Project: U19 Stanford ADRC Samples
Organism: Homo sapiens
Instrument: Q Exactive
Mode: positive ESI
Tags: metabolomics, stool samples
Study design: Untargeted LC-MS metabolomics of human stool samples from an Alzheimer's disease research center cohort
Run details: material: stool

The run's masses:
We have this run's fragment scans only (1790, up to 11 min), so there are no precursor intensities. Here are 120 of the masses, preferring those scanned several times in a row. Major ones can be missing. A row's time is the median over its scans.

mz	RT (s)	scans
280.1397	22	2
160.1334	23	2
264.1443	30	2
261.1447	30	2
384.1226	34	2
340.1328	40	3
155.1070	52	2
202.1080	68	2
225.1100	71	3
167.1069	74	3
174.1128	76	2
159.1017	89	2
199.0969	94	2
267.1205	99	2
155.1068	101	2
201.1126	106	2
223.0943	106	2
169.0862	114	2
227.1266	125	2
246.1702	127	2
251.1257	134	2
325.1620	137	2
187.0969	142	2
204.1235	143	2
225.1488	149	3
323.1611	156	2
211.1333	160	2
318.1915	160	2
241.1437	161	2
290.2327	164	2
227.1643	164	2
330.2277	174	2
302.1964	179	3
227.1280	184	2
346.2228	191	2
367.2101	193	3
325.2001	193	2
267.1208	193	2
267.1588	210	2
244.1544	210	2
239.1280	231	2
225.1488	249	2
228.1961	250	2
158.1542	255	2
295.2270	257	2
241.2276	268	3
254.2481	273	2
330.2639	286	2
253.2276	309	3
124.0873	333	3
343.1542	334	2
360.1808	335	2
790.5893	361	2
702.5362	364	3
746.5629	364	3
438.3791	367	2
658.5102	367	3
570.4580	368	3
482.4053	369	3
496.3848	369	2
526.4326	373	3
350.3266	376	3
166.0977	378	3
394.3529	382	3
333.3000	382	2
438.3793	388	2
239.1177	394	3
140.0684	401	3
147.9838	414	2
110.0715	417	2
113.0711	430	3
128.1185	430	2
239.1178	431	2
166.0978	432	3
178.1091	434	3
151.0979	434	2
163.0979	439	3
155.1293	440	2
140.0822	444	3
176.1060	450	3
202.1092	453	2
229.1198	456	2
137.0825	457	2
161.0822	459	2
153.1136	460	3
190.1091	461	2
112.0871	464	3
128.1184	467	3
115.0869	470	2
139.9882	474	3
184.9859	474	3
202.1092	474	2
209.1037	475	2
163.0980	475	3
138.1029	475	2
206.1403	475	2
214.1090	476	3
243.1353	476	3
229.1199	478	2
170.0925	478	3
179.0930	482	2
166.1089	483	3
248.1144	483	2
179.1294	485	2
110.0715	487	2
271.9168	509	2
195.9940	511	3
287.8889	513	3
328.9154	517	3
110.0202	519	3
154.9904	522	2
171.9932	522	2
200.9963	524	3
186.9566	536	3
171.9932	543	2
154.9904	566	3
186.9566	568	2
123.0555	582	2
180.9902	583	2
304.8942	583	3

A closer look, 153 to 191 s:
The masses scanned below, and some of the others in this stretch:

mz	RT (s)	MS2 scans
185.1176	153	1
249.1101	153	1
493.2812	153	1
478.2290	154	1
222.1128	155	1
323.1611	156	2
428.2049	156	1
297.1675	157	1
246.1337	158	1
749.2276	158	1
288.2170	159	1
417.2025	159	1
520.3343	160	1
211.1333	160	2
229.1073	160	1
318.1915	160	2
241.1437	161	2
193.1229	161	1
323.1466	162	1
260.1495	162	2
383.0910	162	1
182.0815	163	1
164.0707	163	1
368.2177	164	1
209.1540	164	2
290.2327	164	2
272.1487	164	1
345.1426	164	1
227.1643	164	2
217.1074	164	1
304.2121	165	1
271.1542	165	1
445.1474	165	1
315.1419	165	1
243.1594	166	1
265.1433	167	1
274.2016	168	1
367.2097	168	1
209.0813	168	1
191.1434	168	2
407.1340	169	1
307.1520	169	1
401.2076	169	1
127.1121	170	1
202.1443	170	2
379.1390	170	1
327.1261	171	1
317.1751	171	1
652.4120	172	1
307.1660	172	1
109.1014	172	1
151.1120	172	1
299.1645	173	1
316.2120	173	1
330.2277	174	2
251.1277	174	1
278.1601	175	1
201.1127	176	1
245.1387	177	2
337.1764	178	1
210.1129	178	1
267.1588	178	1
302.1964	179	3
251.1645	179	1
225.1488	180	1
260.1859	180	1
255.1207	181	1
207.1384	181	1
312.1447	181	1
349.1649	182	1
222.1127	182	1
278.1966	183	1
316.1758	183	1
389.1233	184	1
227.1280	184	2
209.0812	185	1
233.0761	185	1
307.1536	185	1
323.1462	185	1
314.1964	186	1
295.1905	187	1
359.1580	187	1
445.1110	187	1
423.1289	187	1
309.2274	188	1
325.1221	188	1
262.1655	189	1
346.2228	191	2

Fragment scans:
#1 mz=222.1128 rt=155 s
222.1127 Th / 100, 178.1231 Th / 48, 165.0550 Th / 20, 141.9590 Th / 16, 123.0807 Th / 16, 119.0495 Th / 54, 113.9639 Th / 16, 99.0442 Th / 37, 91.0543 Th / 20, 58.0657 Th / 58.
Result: Ion formula C12H16NO3+; adduct and structure open. Estimated probability 0.99.

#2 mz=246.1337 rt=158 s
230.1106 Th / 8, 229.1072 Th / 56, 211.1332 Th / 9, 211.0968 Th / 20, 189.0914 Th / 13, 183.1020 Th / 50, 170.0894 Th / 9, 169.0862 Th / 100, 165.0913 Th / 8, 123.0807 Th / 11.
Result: Ion C11H20NO5+, likely [M+NH4]+ of C11H16O5; structure open. Estimated probability 0.98.

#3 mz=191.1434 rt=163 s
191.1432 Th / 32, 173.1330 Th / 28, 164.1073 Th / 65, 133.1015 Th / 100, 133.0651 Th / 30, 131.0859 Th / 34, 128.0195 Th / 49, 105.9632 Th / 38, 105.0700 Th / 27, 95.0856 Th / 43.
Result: Ion formula C13H19O+; adduct and structure open. Estimated probability 0.98.

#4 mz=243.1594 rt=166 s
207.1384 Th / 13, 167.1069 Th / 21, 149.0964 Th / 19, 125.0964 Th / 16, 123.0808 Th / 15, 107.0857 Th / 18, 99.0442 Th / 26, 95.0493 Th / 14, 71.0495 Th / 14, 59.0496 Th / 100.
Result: Ion formula C13H23O4+; adduct and structure open. Estimated probability 0.96.

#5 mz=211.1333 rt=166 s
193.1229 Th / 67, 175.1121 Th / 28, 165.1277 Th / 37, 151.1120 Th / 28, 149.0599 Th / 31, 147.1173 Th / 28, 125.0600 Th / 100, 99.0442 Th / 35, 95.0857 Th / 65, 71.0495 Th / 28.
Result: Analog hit: 2-(6-hydroxy-6-methyloctyl)-2H-furan-5-one | CCC(C)(O)CCCCCC1C=CC(=O)O1 | [M+H-H2O]+ | delta +1.9793 | +O -CH2. Ion formula C12H19O3+. The formula is firmer than the structure.

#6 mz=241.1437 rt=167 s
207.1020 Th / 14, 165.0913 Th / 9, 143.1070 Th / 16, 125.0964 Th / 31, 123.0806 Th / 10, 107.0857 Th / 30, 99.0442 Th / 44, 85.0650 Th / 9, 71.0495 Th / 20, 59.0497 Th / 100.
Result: Ion formula C13H21O4+; adduct and structure open. Estimated probability 0.99.

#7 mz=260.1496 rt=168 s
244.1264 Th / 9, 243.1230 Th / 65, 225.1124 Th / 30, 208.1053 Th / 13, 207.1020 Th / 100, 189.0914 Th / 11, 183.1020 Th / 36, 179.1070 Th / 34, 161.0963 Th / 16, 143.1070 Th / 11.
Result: Ion C12H22NO5+, likely [M+NH4]+ of C12H18O5; structure open. Estimated probability 0.99.

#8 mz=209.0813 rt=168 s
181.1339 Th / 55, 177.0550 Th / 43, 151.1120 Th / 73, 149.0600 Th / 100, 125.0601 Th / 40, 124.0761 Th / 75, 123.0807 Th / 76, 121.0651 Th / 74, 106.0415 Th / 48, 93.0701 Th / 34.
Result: Ion formula C11H13O4+; adduct and structure open. Estimated probability 1.00.

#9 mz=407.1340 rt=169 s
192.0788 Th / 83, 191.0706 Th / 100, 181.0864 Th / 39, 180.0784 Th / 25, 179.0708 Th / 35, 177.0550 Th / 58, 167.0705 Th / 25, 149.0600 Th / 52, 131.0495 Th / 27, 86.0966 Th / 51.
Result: Fragments with one fitting formula: 86.0966 C5H12N+. Often a marker: 86.0966 (leucine or isoleucine immonium); isomers are possible.

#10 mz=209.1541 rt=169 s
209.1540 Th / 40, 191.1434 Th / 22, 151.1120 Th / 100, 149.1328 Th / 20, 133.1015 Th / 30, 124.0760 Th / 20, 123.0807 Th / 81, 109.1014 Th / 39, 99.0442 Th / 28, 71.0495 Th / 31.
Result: Ion formula C13H21O2+; adduct and structure open. Estimated probability 1.00.

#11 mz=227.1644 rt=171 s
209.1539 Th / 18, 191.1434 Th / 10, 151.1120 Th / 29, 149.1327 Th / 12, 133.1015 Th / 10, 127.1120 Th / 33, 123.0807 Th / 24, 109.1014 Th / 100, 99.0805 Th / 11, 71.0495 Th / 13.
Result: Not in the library, but it fragments like 6-[(2Z)-pent-2-en-1-yl]oxan-2-one (CCC=CCC1CCCC(=O)O1) offset by +58.0419 = +C3H6O. Formula C13H22O3, [M+H]+. The link is tentative.

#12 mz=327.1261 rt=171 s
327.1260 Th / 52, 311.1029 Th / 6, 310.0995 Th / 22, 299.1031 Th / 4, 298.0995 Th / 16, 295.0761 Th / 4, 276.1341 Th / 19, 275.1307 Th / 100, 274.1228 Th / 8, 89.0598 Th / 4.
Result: Ion C19H20ClN2O+, likely [M+H]+ of C19H19ClN2O; structure open.

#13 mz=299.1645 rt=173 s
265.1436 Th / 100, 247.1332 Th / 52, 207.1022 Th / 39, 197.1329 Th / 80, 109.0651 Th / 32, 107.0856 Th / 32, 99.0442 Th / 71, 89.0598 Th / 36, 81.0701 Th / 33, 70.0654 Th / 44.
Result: Fragments with one fitting formula: 107.0856 C8H11+, 99.0442 C5H7O2+, 89.0598 C4H9O2+, 81.0701 C6H9+, 70.0654 C4H8N+. Often a marker: 89.0598 (polyethylene glycol unit), 70.0654 (proline immonium); isomers are possible.

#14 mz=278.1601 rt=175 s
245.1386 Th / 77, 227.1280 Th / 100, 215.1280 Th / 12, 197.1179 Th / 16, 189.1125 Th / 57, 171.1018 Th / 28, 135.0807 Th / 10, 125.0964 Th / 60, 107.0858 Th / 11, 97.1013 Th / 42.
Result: Ion C12H24NO6+, likely [M+NH4]+ of C12H20O6; structure open. Estimated probability 0.70.

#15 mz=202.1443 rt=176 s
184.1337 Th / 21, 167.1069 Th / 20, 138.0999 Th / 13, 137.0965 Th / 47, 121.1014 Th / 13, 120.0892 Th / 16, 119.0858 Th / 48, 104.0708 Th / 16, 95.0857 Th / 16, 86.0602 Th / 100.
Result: Ion C10H20NO3+, likely [M+H]+ of C10H19NO3; structure open. Estimated probability 0.96.

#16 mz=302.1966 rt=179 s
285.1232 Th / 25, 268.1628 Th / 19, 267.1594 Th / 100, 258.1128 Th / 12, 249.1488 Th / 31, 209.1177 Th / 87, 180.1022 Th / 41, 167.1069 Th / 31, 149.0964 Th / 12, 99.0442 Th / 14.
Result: Ion C15H28NO5+, likely [M+NH4]+ of C15H24O5; structure open. Estimated probability 0.98.

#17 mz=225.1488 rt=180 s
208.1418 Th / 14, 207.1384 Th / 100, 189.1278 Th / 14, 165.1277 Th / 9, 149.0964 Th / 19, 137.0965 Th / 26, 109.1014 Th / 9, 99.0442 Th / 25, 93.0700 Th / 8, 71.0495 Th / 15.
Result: Ion formula C13H21O3+; adduct and structure open. Estimated probability 1.00.

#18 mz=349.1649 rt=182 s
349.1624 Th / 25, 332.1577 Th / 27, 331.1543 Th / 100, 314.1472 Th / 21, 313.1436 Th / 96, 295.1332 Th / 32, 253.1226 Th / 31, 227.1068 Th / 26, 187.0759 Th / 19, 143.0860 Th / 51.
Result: Ion C19H25O6+; neutral C19H24O6, RDBE 8; structure open.

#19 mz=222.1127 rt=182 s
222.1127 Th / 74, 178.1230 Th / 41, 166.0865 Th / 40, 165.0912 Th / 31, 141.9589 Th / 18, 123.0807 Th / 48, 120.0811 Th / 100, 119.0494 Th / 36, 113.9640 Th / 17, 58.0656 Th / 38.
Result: Ion formula C12H16NO3+; adduct and structure open. Estimated probability 1.00.

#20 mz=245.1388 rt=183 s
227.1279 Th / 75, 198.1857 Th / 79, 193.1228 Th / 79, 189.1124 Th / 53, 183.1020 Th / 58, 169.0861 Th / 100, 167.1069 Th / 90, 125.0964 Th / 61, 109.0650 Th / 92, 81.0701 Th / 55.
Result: Precursor ion composition C12H21O5+; no structure assigned.

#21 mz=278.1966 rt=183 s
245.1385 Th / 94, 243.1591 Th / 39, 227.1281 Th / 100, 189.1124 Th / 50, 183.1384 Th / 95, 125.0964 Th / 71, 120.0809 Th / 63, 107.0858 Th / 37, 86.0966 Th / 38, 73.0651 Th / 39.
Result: Ion formula C13H28NO5+; adduct and structure open. Estimated probability 0.98.

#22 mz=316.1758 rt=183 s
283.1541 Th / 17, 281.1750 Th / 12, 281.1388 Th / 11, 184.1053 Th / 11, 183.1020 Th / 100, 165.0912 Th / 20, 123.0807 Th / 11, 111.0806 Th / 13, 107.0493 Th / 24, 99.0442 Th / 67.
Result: Ion C15H26NO6+, likely [M+NH4]+ of C15H22O6; structure open. Estimated probability 0.98.

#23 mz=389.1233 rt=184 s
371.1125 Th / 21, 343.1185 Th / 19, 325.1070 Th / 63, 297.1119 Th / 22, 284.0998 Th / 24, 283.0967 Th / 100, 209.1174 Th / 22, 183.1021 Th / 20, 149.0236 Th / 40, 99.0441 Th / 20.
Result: Ion formula C20H21O8+; adduct and structure open. Estimated probability 0.98.

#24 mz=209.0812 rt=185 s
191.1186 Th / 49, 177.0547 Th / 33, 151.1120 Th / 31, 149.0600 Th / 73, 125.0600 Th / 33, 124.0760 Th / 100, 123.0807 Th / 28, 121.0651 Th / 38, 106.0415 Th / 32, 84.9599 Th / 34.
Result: Ion formula C11H13O4+; adduct and structure open. Estimated probability 1.00.

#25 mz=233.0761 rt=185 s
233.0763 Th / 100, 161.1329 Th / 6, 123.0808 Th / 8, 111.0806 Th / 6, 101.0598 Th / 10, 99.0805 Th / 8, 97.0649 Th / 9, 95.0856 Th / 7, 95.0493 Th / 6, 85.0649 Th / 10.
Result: Fragments with one fitting formula: 101.0598 C5H9O2+, 95.0493 C6H7O+.

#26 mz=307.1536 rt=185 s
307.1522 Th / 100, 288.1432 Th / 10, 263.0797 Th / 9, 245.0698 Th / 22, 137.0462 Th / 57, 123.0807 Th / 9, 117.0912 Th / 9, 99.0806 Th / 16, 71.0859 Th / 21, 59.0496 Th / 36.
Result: Best ion formula, uncertain: C15H24NaO5+.

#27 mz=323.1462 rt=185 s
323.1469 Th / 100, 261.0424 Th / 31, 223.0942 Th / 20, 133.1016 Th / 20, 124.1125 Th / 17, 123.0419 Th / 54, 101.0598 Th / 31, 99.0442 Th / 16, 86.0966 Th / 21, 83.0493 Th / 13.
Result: Fragments with one fitting formula: 133.1016 C10H13+, 101.0598 C5H9O2+, 99.0442 C5H7O2+, 86.0966 C5H12N+, 83.0493 C5H7O+. Often a marker: 86.0966 (leucine or isoleucine immonium); isomers are possible.

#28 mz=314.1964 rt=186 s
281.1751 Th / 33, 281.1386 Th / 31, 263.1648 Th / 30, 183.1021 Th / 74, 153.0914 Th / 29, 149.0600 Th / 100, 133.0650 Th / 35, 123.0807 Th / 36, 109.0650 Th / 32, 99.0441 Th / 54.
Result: Best ion formula, uncertain: C16H28NO5+. Estimated probability 0.65.

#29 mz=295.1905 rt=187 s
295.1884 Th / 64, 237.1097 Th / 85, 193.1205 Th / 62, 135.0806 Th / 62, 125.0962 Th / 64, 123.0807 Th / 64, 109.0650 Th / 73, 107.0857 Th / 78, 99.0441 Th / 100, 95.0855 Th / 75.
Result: Ion C17H27O4+, likely [M+H]+ of C17H26O4; structure open. Estimated probability 0.79.

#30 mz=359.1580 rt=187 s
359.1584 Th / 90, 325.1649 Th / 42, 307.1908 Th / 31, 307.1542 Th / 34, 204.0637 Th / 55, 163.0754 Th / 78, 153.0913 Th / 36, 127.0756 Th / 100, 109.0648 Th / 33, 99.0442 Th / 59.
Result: Fragments with one fitting formula: 127.0756 C7H11O2+, 109.0648 C7H9O+, 99.0442 C5H7O2+.

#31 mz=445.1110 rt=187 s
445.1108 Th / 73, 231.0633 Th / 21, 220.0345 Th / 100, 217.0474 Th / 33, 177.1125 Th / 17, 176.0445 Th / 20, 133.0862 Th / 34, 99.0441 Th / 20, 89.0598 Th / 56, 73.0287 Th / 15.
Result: Best ion formula, uncertain: C20H22NaO10+. Estimated probability 0.65.
Chance of each structure for C20H22O10 [M+Na]+:
COc1cc(C(=O)C(CO)Oc2c(OC)cc(C(=O)O)cc2OC)cc(OC)c1O 18%
not listed 82%

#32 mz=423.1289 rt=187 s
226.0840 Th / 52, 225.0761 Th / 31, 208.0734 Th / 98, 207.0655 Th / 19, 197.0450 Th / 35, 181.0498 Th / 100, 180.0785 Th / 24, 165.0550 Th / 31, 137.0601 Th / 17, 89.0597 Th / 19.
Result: Ion C20H23O10+, likely [M+H]+ of C20H22O10; structure open. Estimated probability 0.97.
Chance of each structure for C20H22O10 [M+H]+:
COc1cc(C(=O)C(CO)Oc2c(OC)cc(C(=O)O)cc2OC)cc(OC)c1O 47%
not listed 53%

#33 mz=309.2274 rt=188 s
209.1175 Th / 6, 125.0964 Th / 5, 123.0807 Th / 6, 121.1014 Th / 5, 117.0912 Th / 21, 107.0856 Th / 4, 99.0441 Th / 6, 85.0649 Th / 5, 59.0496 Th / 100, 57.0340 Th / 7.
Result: Ion C15H33O6+, likely [M+H]+ of C15H32O6; structure open. Estimated probability 0.99. Class: Organooxygen compounds.
Chance of each structure for C15H32O6 [M+H]+:
PPG (5), CC(O)COC(C)COC(C)COC(C)COC(C)CO 27%
not listed 73%

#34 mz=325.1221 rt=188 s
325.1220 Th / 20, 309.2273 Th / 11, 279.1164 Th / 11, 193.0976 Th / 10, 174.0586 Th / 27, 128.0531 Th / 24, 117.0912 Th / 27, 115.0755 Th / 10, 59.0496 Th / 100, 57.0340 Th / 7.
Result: Ion C15H21N2O4S+, likely [M+H]+ of C15H20N2O4S; structure open. Estimated probability 0.81. Class: Benzopyrans.
Chance of each structure for C15H20N2O4S [M+H]+:
Chromanol 293B, CCS(=O)(=O)N(C)C1c2cc(C#N)ccc2OC(C)(C)C1O 49%
not listed 51%

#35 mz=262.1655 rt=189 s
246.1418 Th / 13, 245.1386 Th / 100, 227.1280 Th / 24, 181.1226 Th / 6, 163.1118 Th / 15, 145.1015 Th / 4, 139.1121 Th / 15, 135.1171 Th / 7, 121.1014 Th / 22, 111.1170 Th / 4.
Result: Ion formula C12H24NO5+; adduct and structure open. Estimated probability 1.00.

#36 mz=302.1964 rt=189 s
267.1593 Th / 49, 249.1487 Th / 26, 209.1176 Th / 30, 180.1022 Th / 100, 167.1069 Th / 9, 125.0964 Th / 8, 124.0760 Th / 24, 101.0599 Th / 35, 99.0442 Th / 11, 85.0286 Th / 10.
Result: Ion formula C15H28NO5+; adduct and structure open. Estimated probability 0.99.

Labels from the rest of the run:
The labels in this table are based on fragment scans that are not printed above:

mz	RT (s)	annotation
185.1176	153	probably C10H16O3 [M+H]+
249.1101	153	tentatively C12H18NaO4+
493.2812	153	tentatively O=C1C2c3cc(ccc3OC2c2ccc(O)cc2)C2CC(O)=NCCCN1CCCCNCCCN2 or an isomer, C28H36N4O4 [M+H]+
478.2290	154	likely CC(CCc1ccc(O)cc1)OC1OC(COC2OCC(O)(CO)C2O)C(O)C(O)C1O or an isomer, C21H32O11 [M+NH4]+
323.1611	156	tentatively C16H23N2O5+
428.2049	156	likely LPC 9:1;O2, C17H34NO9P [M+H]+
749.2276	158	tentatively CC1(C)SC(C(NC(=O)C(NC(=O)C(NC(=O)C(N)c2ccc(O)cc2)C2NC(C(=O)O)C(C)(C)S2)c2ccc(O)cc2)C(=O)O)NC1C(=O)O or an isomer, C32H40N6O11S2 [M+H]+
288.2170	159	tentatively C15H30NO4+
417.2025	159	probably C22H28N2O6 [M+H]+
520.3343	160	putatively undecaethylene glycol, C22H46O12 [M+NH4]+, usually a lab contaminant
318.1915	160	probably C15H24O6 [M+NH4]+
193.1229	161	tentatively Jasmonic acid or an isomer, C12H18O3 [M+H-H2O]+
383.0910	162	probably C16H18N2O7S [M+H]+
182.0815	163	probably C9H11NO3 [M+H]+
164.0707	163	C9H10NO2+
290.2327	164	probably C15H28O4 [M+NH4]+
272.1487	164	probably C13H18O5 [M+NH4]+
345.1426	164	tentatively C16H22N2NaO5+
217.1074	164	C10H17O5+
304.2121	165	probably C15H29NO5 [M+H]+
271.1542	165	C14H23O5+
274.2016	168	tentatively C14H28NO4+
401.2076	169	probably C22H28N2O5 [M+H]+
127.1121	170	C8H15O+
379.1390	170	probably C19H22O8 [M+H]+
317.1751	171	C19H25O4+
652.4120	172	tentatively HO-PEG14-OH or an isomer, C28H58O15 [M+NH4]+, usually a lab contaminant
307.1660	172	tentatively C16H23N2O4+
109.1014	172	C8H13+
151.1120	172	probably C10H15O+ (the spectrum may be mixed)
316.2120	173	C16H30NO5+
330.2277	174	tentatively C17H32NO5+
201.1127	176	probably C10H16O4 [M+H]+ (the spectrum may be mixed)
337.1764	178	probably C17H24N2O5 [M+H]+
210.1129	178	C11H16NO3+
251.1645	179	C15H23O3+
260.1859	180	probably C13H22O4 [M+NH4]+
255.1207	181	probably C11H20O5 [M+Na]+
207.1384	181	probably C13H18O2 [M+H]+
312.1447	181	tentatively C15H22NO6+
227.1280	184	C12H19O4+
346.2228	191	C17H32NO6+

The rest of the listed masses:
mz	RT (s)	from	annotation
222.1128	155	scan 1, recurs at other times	C12H16NO3+ (perhaps background, or a peak's tail)
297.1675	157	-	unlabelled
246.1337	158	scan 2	probably C11H16O5 [M+NH4]+
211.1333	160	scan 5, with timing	probably [M+H]+ of the molecule that gives 193.1229 (tentatively Jasmonic acid or an isomer)
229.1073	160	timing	probably [M+H]+ of the molecule that gives 246.1337 (C11H16O5)
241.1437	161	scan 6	C13H21O4+
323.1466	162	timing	probably [M+Na]+ of the molecule that gives 318.1915 (C15H24O6)
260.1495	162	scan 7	probably C12H18O5 [M+NH4]+
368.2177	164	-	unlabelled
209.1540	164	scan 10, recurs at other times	C13H21O2+ (perhaps background, or a peak's tail)
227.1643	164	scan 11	probably C13H22O3 [M+H]+
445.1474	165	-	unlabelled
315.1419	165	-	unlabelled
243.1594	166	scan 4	C13H23O4+
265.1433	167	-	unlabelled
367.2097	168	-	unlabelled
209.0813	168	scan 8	C11H13O4+
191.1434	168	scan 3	C13H19O+
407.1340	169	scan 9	unlabelled
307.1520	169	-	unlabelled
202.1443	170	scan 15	probably C10H19NO3 [M+H]+
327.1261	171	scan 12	probably C19H19ClN2O [M+H]+
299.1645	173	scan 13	unlabelled
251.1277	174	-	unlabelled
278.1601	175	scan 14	probably C12H20O6 [M+NH4]+
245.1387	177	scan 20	C12H21O5+
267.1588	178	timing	probably [M+H-H2O]+ of the molecule that gives 302.1964 (C15H24O5)
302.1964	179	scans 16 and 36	probably C15H24O5 [M+NH4]+
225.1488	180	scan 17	C13H21O3+
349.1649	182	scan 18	C19H25O6+
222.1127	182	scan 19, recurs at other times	C12H16NO3+ (perhaps background, or a peak's tail)
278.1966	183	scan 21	C13H28NO5+
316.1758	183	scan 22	probably C15H22O6 [M+NH4]+
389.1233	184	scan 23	C20H21O8+
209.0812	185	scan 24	C11H13O4+
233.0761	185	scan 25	unlabelled
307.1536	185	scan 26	tentatively C15H24NaO5+
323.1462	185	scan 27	unlabelled
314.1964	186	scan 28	tentatively C16H28NO5+
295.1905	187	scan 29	probably C17H26O4 [M+H]+
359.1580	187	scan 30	unlabelled
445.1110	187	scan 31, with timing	probably [M+Na]+ of the molecule that gives 423.1289 (C20H22O10)
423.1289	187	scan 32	probably C20H22O10 [M+H]+
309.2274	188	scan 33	probably C15H32O6 [M+H]+
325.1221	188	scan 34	probably C15H20N2O4S [M+H]+
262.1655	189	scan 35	C12H24NO5+

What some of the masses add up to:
- At 158 s, 2 masses probably come from one molecule, C11H16O5: 246.1337 [M+NH4]+ and 229.1073 [M+H]+.
- At 160 s, 2 masses probably come from one molecule, C15H24O6: 318.1915 [M+NH4]+ and 323.1466 [M+Na]+.
- At 161 s, 2 masses probably come from one molecule, tentatively Jasmonic acid or an isomer (C12H18O3): 193.1229 [M+H-H2O]+ and 211.1333 [M+H]+.
- At 179 s, 2 masses probably come from one molecule, C15H24O5: 302.1964 [M+NH4]+ and 267.1588 [M+H-H2O]+.
- At 187 s, 2 masses probably come from one molecule, C20H22O10: 423.1289 [M+H]+ and 445.1110 [M+Na]+.